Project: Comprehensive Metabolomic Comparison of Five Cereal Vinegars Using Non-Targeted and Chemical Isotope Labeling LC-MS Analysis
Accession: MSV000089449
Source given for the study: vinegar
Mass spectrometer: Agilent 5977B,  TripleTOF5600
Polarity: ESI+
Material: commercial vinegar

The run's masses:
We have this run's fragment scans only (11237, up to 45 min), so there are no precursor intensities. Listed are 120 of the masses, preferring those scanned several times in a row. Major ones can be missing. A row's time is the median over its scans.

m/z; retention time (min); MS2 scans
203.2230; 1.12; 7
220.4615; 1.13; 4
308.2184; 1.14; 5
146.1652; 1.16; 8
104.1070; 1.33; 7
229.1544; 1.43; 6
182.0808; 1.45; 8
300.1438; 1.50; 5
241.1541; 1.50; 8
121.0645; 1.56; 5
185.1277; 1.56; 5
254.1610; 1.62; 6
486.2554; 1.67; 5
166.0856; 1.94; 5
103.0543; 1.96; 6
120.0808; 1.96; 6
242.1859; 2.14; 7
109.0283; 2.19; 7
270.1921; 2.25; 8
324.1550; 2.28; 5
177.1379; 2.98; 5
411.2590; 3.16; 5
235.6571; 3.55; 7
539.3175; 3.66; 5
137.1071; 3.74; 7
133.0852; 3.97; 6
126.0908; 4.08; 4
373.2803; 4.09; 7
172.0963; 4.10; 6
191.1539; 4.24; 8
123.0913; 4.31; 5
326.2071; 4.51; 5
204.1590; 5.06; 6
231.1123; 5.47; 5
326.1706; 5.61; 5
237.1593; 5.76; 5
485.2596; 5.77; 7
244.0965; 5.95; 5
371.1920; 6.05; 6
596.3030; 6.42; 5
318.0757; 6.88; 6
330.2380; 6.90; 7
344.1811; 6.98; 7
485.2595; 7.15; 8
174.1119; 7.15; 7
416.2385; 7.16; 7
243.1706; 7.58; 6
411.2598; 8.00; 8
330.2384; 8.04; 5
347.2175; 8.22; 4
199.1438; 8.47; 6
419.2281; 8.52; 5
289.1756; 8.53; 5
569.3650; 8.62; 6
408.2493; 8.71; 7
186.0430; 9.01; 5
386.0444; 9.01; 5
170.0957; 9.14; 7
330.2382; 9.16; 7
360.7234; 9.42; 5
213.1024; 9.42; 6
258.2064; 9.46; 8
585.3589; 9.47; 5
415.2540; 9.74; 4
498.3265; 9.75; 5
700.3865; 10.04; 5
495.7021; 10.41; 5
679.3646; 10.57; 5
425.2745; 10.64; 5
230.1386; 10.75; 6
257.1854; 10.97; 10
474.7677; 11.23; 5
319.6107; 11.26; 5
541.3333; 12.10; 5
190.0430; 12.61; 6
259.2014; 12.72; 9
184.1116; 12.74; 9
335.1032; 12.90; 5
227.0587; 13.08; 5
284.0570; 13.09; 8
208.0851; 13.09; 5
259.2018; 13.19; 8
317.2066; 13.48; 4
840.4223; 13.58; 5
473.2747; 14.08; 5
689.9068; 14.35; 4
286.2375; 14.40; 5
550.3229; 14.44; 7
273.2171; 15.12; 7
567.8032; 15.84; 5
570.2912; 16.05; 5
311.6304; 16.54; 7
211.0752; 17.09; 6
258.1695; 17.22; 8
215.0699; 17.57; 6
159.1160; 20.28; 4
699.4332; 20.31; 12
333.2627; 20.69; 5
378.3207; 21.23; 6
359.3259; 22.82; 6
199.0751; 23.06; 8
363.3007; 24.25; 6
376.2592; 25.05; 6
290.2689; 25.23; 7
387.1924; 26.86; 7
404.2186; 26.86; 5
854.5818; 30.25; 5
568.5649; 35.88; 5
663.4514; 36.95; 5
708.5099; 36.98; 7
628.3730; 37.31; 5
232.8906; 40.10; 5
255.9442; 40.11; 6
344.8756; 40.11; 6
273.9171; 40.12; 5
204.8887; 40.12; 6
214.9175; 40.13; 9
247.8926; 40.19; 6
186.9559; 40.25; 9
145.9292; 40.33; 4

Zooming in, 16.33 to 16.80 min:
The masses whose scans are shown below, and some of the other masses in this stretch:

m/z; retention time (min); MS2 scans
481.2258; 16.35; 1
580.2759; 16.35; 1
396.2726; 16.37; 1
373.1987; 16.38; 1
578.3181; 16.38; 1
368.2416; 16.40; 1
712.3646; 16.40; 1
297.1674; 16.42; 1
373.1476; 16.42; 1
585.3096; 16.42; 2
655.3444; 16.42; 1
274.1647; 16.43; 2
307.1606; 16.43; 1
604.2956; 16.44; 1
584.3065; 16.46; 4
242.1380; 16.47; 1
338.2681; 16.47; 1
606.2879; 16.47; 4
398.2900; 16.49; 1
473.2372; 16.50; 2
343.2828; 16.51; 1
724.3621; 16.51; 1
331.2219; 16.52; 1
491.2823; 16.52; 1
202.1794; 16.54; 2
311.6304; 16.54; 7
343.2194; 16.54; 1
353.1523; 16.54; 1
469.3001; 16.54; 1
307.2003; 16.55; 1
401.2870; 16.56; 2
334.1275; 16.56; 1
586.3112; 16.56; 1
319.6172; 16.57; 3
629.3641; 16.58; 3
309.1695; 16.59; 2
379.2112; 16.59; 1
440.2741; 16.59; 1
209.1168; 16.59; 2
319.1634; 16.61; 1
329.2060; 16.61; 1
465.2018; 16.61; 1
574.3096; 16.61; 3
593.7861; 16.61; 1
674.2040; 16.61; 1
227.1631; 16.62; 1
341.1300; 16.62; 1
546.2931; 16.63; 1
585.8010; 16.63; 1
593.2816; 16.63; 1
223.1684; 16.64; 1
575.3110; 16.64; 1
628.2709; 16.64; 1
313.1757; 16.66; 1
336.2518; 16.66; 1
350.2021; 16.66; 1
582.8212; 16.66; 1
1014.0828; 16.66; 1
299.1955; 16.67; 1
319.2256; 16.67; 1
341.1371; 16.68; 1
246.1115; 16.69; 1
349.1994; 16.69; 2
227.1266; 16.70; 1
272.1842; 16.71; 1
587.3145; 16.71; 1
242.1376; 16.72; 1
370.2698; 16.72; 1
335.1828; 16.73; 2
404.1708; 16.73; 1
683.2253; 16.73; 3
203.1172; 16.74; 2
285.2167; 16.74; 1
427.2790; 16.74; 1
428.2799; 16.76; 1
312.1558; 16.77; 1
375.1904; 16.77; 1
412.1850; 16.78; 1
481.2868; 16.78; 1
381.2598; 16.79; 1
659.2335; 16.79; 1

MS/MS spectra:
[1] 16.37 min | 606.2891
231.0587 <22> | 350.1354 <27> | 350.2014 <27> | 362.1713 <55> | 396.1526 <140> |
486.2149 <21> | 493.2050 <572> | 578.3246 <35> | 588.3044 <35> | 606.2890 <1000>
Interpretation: Ion C30H41N5NaO7+, likely [M+Na]+ of C30H41N5O7; structure open. (p = 0.94).
Annotated peaks: 606.2890 = C30H41N5NaO7+ (precursor) | 493.2050 = C24H30N4NaO6+ | 350.2014 = C11H29N5NaO6+

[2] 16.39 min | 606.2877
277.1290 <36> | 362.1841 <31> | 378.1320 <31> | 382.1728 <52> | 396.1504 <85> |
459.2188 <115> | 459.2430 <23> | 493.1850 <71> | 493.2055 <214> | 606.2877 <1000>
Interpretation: Ion C30H41N5NaO7+, likely [M+Na]+ of C30H41N5O7; structure open. (p = 0.93).
Annotated peaks: 606.2877 = C30H41N5NaO7+ (precursor) | 493.2055 = C24H30N4NaO6+ | 459.2430 = C27H31N4O3+

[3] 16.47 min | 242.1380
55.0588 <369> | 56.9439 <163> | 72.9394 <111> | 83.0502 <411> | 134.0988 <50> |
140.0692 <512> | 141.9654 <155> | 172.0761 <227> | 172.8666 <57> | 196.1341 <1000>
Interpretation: Ion C12H20NO4+, likely [M+H]+ of C12H19NO4; structure open. (p = 0.92). Likely class: Carboxylic acids and derivatives.
Annotated peaks: 196.1341 = C11H18NO2+ (CH2O2 lost) | 172.0761 = C11H10NO+ | 83.0502 = C5H7O+

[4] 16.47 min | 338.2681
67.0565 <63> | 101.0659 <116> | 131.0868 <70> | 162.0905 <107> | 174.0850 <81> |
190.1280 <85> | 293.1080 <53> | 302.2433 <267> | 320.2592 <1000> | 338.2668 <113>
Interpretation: Precursor loses H2O to 320.2592. Tentative formulas, best first: C20H36NO3+, score 0.94. If right, neutral C20H35NO3, [M+H]+. Assuming C20H36NO3+: fragment formulas: 320.2592 C20H34NO2+, 162.0905 C10H12NO+, 131.0868 C10H11+.

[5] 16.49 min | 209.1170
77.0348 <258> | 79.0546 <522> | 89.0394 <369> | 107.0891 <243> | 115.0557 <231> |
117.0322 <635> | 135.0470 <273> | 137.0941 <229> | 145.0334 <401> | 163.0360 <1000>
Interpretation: Ion C12H17O3+, likely [M+H]+ of C12H16O3; structure open. Some main peaks are unassigned, so the spectrum may be mixed.

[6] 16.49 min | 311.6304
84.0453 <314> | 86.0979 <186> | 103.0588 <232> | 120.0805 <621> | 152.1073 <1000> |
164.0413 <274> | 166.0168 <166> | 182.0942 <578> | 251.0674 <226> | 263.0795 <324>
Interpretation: Small ions: 84.0453 C4H6NO+.

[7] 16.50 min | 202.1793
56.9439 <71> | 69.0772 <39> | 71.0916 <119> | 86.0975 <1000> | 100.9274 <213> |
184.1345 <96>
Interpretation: Ion C11H24NO2+, likely [M+H]+ of C11H23NO2; structure open. (p = 0.91).
Annotated peaks: 86.0975 = C5H12N+

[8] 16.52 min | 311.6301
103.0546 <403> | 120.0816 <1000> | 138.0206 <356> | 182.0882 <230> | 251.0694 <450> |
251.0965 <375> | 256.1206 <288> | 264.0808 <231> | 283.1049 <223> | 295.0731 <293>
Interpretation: Small ions: 103.0546 C8H7+.

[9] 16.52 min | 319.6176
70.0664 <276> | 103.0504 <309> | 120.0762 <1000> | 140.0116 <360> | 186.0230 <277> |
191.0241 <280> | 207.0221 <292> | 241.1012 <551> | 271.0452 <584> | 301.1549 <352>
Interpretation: No confident match or formula.

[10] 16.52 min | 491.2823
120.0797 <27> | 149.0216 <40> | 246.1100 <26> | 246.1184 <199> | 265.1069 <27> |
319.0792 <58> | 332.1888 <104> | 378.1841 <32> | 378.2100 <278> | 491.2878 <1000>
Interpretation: The ion is C23H40N4NaO6+. Another ion of the same compound would help confirm this. (p = 0.93).
Annotated peaks: 491.2878 = C23H40N4NaO6+ (precursor) | 149.0216 = C6H6NaO3+ | 120.0797 = C6H11NNa+

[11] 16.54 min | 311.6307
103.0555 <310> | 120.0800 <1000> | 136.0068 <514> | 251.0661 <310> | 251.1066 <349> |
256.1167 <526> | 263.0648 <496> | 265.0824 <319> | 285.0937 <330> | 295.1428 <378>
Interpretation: No confident match or formula.

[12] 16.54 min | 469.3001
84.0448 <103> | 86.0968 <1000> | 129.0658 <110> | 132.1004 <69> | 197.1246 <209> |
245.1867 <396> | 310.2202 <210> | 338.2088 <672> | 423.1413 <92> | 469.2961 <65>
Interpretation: The ion is C23H41N4O6+. (p = 0.95).
Annotated peaks: 338.2088 = C17H28N3O4+ | 245.1867 = C12H25N2O3+ | 197.1246 = C5H17N4O4+ | 129.0658 = C5H9N2O2+ | 86.0968 = C5H12N+ | 84.0448 = C4H6NO+

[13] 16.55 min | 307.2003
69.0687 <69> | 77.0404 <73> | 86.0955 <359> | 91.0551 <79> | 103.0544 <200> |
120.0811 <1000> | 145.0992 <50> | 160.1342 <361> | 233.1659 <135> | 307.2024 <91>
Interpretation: Ion C17H27N2O3+, likely [M+H]+ of C17H26N2O3; structure open. (p = 0.96). Likely class: Carboxylic acids and derivatives.
Annotated peaks: 307.2024 = C17H27N2O3+ (precursor) | 233.1659 = C14H21N2O+ (C3H6O2 lost) | 160.1342 = C8H18NO2+ | 120.0811 = C8H10N+ | 103.0544 = C8H7+ | 91.0551 = C7H7+ | 86.0955 = C5H12N+
Possible structures for C17H26N2O3 [M+H]+ (probability): CCOC(=O)C(CC(C)C)NC(=O)C(N)Cc1ccccc1 (in silico) 20% | not listed 80%

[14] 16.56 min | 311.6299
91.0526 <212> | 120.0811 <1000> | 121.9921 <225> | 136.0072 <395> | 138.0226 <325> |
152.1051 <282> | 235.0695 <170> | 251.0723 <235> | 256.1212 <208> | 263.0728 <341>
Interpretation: No confident match or formula.

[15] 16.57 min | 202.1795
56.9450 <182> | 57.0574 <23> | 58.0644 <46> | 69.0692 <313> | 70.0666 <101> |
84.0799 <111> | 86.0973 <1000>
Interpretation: Ion C11H24NO2+, likely [M+H]+ of C11H23NO2; structure open. (p = 0.95).
Annotated peaks: 86.0973 = C5H12N+ | 84.0799 = C5H10N+ | 69.0692 = C5H9+ | 58.0644 = C3H8N+

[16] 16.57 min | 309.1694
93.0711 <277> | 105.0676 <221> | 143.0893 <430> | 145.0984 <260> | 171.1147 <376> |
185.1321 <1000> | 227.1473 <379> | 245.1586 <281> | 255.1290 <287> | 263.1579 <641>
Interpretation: The ion is C17H25O5+. Some main peaks are unassigned, so the spectrum may be mixed.

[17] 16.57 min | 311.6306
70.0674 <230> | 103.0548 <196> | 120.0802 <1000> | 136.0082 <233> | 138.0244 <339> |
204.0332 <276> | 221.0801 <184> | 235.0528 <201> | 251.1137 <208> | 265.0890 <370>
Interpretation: Small ions: 103.0548 C8H7+.

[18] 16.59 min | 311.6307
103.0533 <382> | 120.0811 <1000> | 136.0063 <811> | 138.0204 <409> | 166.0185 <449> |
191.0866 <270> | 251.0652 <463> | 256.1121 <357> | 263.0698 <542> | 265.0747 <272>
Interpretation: Unassigned.

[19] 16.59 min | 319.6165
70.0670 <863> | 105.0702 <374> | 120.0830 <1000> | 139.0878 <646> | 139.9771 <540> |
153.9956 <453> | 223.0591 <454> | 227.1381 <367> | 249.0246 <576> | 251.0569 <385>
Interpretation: Small ions: 105.0702 C8H9+.

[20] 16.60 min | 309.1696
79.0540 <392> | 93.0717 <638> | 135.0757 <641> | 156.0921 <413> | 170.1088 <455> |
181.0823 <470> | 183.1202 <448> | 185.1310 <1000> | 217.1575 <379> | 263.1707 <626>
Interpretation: The ion is C17H25O5+. This scan alone may not settle the call. Some main peaks are unassigned, so the spectrum may be mixed.

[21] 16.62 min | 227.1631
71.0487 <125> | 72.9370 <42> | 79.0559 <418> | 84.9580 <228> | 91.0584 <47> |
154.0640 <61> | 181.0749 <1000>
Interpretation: The ion is C13H23O3+. This scan alone may not settle the call. Some main peaks are unassigned, so the spectrum may be mixed.

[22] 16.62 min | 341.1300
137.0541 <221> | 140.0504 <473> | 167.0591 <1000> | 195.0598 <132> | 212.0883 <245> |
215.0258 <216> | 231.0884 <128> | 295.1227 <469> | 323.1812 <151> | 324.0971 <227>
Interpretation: Precursor loses C5H7NO3 to 212.0883.

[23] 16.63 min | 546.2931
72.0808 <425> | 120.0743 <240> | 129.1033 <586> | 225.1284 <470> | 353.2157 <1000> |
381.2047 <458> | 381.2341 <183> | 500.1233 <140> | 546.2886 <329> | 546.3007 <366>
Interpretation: Small ions: 129.1033 C6H13N2O+, 72.0808 C4H10N+.

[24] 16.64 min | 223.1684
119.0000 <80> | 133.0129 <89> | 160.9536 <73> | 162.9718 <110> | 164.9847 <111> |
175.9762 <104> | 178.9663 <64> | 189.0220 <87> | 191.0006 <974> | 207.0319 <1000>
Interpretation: Best ion formula, uncertain: C14H23O2+. This spectrum alone may not be enough to confirm it. Some main peaks are unassigned, so the spectrum may be mixed.

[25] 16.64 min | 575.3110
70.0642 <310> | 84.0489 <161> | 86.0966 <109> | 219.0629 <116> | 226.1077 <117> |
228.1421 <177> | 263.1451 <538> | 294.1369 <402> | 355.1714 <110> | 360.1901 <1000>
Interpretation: Small ions: 86.0966 C5H12N+, 70.0642 C4H8N+.

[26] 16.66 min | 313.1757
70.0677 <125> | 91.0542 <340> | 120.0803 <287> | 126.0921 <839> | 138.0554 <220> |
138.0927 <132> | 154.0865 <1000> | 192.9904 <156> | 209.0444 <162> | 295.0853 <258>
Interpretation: Tentative formulas, best first: C15H25N2O5+, score 0.87. If right, neutral C15H24N2O5, [M+H]+. Assuming C15H25N2O5+: assigned ions: 154.0865 C8H12NO2+, 138.0927 C8H12NO+, 138.0554 C7H8NO2+, 126.0921 C7H12NO+, 120.0803 C8H10N+, 91.0542 C7H7+.

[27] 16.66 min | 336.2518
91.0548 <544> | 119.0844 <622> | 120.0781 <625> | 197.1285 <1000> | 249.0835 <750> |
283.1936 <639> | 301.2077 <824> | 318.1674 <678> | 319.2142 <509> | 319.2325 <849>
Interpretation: Best ion formula, uncertain: C20H34NO3+.

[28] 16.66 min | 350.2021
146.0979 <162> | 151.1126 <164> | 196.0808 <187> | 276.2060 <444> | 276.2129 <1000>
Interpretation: Best ion formula, uncertain: C20H29O5+. What was isolated is the M+1 isotope of that ion.

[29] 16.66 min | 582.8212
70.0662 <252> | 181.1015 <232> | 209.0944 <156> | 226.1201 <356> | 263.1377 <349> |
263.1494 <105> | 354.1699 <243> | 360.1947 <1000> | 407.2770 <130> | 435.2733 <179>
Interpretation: Small ions: 70.0662 C4H8N+.

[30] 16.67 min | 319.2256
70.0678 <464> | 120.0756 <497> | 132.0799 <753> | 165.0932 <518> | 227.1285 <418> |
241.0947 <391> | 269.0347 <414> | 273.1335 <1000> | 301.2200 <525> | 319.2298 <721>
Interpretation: The ion is C20H31O3+. Some main peaks are unassigned, so the spectrum may be mixed.

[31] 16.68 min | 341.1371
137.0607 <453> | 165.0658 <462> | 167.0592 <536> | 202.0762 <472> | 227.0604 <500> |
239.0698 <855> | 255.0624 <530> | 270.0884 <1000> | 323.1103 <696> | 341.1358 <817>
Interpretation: Best ion formula, uncertain: C20H21O5+.

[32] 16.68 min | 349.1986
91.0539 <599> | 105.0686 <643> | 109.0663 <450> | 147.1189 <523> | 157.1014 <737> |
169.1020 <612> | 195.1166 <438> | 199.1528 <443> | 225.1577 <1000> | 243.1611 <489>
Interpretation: Small ions: 169.1020 C13H13+, 157.1014 C12H13+, 91.0539 C7H7+.

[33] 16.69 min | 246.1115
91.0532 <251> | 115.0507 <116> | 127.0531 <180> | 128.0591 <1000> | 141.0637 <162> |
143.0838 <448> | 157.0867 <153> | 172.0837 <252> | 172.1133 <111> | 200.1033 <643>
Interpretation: Small ions: 157.0867 C8H13O3+.

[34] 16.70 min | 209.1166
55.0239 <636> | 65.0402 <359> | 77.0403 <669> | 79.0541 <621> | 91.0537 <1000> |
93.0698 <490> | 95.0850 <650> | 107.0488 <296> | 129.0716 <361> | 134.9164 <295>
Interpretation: Ion C12H17O3+, likely [M+H]+ of C12H16O3; structure open. (p = 0.71).
Annotated peaks: 107.0488 = C7H7O+ | 95.0850 = C7H11+ | 93.0698 = C7H9+ | 91.0537 = C7H7+ | 79.0541 = C6H7+
Possible structures for C12H16O3 [M+H]+ (probability): Coronafacic acid, CCC1C=C(C(=O)O)C2CCC(=O)C2C1 36% | O=C1OCC2C(=O)C3CCCCC3CC12 5% | 12-oxadispiro[4.0.46.35]tridecane-11,13-dione, O=C1OC(=O)C2(CCCC2)C12CCCC2 5% | not listed 54%

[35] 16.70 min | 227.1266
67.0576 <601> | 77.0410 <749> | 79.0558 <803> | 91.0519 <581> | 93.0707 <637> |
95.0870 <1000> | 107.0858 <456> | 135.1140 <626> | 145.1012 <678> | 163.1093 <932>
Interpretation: The ion is C12H19O4+. Some main peaks are unassigned, so the spectrum may be mixed.

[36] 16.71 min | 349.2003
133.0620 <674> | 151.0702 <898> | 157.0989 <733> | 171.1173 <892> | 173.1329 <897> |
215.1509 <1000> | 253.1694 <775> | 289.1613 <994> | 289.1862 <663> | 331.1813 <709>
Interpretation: Small ions: 173.1329 C13H17+, 171.1173 C13H15+.

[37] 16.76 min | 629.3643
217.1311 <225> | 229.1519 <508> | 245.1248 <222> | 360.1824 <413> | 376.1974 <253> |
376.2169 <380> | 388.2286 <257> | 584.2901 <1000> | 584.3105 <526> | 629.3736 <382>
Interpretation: Precursor loses C2H7N to 584.3105.

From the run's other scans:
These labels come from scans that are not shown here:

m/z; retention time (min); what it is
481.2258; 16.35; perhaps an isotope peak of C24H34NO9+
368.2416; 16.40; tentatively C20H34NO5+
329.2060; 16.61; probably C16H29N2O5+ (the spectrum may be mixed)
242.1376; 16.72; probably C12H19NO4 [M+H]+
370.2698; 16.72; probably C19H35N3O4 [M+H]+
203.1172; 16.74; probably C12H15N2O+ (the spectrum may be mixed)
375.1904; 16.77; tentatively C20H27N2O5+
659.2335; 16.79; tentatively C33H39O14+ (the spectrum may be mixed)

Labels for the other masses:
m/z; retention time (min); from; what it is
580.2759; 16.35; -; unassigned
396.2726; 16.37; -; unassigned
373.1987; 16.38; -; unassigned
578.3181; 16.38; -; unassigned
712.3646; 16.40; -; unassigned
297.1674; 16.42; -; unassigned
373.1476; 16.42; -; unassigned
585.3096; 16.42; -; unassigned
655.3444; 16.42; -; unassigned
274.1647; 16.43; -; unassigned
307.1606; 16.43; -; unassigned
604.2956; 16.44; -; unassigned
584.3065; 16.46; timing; probably [M+H]+ of the molecule that gives 606.2879 (C30H41N5O7)
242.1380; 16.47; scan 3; probably C12H19NO4 [M+H]+
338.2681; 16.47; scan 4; unassigned
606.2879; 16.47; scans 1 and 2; probably C30H41N5O7 [M+Na]+
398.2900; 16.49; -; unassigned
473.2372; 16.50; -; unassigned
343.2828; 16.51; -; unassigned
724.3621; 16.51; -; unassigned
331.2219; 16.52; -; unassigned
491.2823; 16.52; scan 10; probably C23H40N4NaO6+
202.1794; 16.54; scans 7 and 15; probably C11H23NO2 [M+H]+
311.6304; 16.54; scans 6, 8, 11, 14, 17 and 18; unassigned
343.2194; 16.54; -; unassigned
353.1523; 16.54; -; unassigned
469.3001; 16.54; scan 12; C23H41N4O6+
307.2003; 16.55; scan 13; probably C17H26N2O3 [M+H]+
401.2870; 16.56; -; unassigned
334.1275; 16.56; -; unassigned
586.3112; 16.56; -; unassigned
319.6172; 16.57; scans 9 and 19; unassigned
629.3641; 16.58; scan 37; unassigned
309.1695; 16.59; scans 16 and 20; probably C17H25O5+ (the spectrum may be mixed)
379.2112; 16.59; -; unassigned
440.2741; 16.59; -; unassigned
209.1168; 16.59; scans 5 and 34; probably C12H16O3 [M+H]+ (the spectrum may be mixed)
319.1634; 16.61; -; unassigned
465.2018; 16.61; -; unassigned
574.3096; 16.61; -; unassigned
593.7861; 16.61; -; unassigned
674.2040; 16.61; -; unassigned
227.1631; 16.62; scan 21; probably C13H23O3+ (the spectrum may be mixed)
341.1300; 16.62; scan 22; unassigned
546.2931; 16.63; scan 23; unassigned
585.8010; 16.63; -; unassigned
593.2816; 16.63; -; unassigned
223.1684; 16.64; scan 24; tentatively C14H23O2+ (the spectrum may be mixed)
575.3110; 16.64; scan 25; unassigned
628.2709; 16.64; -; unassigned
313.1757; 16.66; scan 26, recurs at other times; unassigned (perhaps background, or a peak's tail)
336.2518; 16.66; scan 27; tentatively C20H34NO3+
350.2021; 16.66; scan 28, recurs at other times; perhaps an isotope peak of C20H29O5+ (perhaps background, or a peak's tail)
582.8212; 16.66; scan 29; unassigned
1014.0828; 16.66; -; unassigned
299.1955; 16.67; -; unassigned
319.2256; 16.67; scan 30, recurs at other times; probably C20H31O3+ (the spectrum may be mixed) (perhaps background, or a peak's tail)
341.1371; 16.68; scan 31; tentatively C20H21O5+
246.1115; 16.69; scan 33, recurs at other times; unassigned (perhaps background, or a peak's tail)
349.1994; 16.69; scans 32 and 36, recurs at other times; unassigned (perhaps background, or a peak's tail)
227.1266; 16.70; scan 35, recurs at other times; probably C12H19O4+ (the spectrum may be mixed) (perhaps background, or a peak's tail)
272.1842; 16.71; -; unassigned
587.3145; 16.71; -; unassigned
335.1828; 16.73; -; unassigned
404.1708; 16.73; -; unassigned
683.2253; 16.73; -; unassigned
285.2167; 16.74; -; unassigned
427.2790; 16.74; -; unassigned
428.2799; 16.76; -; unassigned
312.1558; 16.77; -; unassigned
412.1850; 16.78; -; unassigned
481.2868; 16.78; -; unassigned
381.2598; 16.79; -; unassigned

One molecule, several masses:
- At 16.47 min, 2 masses probably come from one molecule, C30H41N5O7: 606.2879 [M+Na]+ and 584.3065 [M+H]+.